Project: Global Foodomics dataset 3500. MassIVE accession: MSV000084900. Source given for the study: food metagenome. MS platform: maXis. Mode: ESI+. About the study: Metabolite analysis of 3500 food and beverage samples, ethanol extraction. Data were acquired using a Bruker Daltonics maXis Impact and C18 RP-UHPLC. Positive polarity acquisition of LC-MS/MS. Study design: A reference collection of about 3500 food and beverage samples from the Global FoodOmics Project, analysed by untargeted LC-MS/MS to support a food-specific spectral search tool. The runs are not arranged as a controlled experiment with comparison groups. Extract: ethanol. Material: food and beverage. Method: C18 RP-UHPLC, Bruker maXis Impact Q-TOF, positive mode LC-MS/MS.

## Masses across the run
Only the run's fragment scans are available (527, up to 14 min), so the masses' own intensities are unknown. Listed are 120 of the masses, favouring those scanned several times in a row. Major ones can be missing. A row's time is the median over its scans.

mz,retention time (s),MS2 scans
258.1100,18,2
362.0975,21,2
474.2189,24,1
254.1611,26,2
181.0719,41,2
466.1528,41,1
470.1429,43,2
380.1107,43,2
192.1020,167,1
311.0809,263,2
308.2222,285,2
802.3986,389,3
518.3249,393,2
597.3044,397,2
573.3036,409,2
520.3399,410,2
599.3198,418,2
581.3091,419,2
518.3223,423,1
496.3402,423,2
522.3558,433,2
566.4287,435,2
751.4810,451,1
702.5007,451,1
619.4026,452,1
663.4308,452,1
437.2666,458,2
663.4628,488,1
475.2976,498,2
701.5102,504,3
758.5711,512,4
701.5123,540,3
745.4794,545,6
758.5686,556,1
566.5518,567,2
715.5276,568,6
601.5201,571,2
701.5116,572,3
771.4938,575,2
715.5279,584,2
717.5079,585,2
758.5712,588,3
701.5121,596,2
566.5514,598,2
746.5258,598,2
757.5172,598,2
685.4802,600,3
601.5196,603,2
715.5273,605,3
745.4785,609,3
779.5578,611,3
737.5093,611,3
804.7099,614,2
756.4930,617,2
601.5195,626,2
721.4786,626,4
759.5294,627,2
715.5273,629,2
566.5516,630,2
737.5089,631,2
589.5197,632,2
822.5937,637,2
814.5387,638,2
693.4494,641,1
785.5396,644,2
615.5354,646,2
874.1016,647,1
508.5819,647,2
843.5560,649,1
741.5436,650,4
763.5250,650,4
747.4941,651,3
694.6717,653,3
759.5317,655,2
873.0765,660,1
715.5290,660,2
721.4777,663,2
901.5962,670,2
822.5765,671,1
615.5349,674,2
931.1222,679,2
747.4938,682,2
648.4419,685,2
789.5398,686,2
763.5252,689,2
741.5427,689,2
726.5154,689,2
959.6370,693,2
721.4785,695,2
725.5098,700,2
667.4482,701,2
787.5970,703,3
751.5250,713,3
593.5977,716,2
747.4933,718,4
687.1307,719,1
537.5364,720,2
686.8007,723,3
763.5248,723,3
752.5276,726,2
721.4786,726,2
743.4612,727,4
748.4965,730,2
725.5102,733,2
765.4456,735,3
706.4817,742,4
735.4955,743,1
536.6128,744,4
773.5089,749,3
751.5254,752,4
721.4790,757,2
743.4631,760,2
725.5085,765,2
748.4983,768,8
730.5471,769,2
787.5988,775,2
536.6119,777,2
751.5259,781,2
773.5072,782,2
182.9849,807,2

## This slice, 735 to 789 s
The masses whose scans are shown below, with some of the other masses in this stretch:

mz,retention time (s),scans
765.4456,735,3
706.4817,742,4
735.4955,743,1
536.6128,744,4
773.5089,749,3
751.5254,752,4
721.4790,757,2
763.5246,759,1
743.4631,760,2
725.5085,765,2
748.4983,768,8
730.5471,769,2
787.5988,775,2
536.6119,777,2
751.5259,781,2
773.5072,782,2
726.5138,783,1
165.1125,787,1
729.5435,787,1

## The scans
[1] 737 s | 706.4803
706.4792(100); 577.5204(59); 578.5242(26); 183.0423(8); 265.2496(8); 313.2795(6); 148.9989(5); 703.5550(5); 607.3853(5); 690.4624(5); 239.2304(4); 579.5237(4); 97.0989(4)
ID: Ion formula probably C40H69NO7P+. A better scan would help confirm this. Estimated probability 0.72.
Assigned peaks: m/z 706.4792 C40H69NO7P+ precursor | m/z 577.5204 C37H69O4+ | m/z 183.0423 C5H12O5P+ | m/z 148.9989 C4H6O4P+

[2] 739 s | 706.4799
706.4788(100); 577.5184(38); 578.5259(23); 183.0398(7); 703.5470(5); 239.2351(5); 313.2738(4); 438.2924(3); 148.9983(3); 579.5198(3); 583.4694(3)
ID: Ion formula probably C40H69NO7P+. A better scan would help confirm this. Estimated probability 0.72.
Assigned peaks: m/z 706.4788 C40H69NO7P+ precursor | m/z 583.4694 C38H63O4+ | m/z 577.5184 C37H69O4+ | m/z 313.2738 C19H37O3+

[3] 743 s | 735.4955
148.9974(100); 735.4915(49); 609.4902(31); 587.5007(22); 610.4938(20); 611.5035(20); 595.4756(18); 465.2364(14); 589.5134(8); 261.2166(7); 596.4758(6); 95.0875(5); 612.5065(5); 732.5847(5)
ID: C40H73NaO8P+; most likely C40H73O8P as [M+Na]+. No structure assigned. Estimated probability 0.94. Class: Glycerophospholipids.
Assigned peaks: m/z 735.4915 C40H73NaO8P+ precursor | m/z 465.2364 C23H39NaO6P+ | m/z 148.9974 C2H7NaO4P+

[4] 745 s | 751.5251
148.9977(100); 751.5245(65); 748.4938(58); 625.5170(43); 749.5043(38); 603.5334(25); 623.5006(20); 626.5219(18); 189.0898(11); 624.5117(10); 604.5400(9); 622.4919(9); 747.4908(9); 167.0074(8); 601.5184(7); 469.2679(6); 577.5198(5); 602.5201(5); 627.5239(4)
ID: C41H77NaO8P+; most likely C41H77O8P as [M+Na]+. No structure assigned. Estimated probability 0.97. Class: Glycerophospholipids.
Assigned peaks: m/z 751.5245 C41H77NaO8P+ precursor | m/z 577.5198 C37H69O4+ | m/z 469.2679 C23H43NaO6P+ | m/z 167.0074 C2H9NaO5P+ | m/z 148.9977 C2H7NaO4P+

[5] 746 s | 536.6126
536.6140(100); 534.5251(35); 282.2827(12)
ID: Ion formula probably C37H78N+. A better scan would help confirm this.

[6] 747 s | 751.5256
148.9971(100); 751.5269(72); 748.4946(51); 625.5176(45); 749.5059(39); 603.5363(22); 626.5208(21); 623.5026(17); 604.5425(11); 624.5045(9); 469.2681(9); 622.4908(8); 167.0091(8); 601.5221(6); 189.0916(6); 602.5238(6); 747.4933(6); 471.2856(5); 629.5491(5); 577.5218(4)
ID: C41H77NaO8P+; most likely C41H77O8P as [M+Na]+. No structure assigned. Estimated probability 0.97. Class: Glycerophospholipids.
Assigned peaks: m/z 751.5269 C41H77NaO8P+ precursor | m/z 629.5491 C39H74NaO4+ | m/z 603.5363 C39H71O4+ | m/z 469.2681 C23H43NaO6P+ | m/z 189.0916 C12H13O2+ | m/z 148.9971 C2H7NaO4P+

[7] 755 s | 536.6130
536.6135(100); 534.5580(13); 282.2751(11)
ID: Ion formula probably C37H78N+. A better scan would help confirm this.

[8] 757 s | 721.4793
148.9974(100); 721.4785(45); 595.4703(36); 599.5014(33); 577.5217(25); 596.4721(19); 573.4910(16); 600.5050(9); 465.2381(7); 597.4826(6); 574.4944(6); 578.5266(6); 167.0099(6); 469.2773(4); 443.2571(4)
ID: Ion formula probably C39H71NaO8P+. Estimated probability 0.58.
Chance of each structure for C39H71O8P [M+Na]+: CCC=CCC=CCC=CCCCCCCCC(=O)OC(COC(=O)CCCCCCCCCCCCCCC)COP(=O)(O)OCC: 0.25 | CCCC=CCC=CCCCCCCCC(=O)OC(COC(=O)CCCCCCCC=CCCCCCCCC)COP(=O)(O)OCC: 0.10 | CCCCC=CCCCCCCCC(=O)OCC(COP(=O)(O)OCC)OC(=O)CCCCCCCCCC=CCC=CCCCCC: 0.08 | CCCC=CCCCCCCCC(=O)OCC(COP(=O)(O)OCC)OC(=O)CCCCCCCCCC=CCC=CCCCCCC: 0.03 | other: 0.54
Assigned peaks: m/z 721.4785 C39H71NaO8P+ precursor | m/z 599.5014 C37H68NaO4+ | m/z 597.4826 C37H66NaO4+ | m/z 465.2381 C23H39NaO6P+ | m/z 443.2571 C23H40O6P+ | m/z 148.9974 C2H7NaO4P+

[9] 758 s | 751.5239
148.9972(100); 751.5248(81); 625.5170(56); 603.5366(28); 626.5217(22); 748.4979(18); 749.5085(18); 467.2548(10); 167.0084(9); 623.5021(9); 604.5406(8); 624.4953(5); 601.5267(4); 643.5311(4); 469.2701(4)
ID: C41H77NaO8P+; most likely C41H77O8P as [M+Na]+. No structure assigned. Estimated probability 0.98. Class: Glycerophospholipids.
Assigned peaks: m/z 751.5248 C41H77NaO8P+ precursor | m/z 643.5311 C41H71O5+ | m/z 603.5366 C39H71O4+ | m/z 467.2548 C23H41NaO6P+ | m/z 167.0084 C2H9NaO5P+ | m/z 148.9972 C2H7NaO4P+

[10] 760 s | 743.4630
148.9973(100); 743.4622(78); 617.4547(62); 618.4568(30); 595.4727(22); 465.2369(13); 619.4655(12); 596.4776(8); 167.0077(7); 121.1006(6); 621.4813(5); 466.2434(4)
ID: Tentatively CCC=CCC=CCC=CCCCCCCCC(=O)OCC(COP(=O)(O)OCC)OC(=O)CCCCCCCC=CCC=CCC=CCC or a related isomer (C41H69O8P, [M+Na]+). Estimated probability 0.51. Class: Glycerophospholipids.
Assigned peaks: m/z 743.4622 C41H69NaO8P+ precursor | m/z 595.4727 C39H63O4+ | m/z 465.2369 C23H39NaO6P+ | m/z 167.0077 C2H9NaO5P+ | m/z 148.9973 C2H7NaO4P+ | m/z 121.1006 C9H13+

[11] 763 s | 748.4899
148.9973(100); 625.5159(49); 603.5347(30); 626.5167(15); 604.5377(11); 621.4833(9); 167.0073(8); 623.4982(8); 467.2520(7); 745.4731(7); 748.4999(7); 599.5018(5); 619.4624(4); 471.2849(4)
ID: Ranked ion formulas (unconfirmed): C40H72NNaO8P+, score 0.15.

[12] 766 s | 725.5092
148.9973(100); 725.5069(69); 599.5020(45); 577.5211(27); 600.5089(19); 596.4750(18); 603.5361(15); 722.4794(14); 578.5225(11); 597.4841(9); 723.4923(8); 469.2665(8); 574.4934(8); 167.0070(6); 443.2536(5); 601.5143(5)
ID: C39H75NaO8P+; most likely C39H75O8P as [M+Na]+. No structure assigned. Estimated probability 0.89. Class: Glycerophospholipids. A better scan would help confirm this.
Assigned peaks: m/z 725.5069 C39H75NaO8P+ precursor | m/z 599.5020 C37H68NaO4+ | m/z 577.5211 C37H69O4+ | m/z 443.2536 C21H41NaO6P+ | m/z 167.0070 C2H9NaO5P+ | m/z 148.9973 C2H7NaO4P+

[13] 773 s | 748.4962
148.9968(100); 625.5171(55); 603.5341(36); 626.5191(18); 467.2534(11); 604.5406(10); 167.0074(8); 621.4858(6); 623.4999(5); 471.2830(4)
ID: [M+Na]+ of C41H73O8P; probably CCCCCC=CCC=CCCCCCCCC(=O)OCC(COP(=O)(O)OCC)OC(=O)CCCCCCCC=CCC=CCCCCC or a near isomer. The selected precursor is its M+1 isotope peak. Estimated probability 0.74.

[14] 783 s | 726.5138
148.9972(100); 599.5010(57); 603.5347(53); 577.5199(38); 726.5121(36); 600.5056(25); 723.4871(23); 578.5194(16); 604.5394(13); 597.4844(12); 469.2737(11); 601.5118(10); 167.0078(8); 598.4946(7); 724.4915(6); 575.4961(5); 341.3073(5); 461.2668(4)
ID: Ion formula probably C41H74O8P+. The selected precursor is its M+1 isotope peak.

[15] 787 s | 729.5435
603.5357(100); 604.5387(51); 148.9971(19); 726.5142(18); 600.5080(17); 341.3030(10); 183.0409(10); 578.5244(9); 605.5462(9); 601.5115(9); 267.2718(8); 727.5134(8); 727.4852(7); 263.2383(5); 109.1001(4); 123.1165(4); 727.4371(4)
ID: Ion formula C41H78O8P+; adduct and structure open. A better scan would help confirm this.

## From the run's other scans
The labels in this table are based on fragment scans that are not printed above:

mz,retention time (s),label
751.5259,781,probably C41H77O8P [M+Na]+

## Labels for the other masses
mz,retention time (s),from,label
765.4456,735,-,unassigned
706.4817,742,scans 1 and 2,tentatively C40H69NO7P+
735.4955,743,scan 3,probably C40H73O8P [M+Na]+
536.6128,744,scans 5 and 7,tentatively C37H78N+
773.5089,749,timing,probably [M+2Na-H]+ of the molecule that gives 751.5254 (C41H77O8P)
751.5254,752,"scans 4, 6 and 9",probably C41H77O8P [M+Na]+
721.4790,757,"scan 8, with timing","tentatively C39H71NaO8P+, though it may just be [M+H]+ of the molecule that gives 743.4631 (C41H69O8P)"
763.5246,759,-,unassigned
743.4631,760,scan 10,"tentatively CCC=CCC=CCC=CCCCCCCCC(=O)OCC(COP(=O)(O)OCC)OC(=O)CCCCCCCC=CCC=CCC=CCC or an isomer, C41H69O8P [M+Na]+"
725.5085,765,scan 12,probably C39H75O8P [M+Na]+
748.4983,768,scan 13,perhaps an isotope peak of C41H73NaO8P+
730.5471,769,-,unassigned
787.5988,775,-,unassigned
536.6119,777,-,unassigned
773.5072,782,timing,probably [M+2Na-H]+ of the molecule that gives 751.5259 (C41H77O8P)
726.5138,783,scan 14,perhaps an isotope peak of C41H74O8P+
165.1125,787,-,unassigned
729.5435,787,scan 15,probably C41H78O8P+

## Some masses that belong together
- At 752 s, 2 masses probably come from one molecule, C41H77O8P: 751.5254 [M+Na]+ and 773.5089 [M+2Na-H]+.
- At 781 s, 2 masses probably come from one molecule, C41H77O8P: 751.5259 [M+Na]+ and 773.5072 [M+2Na-H]+.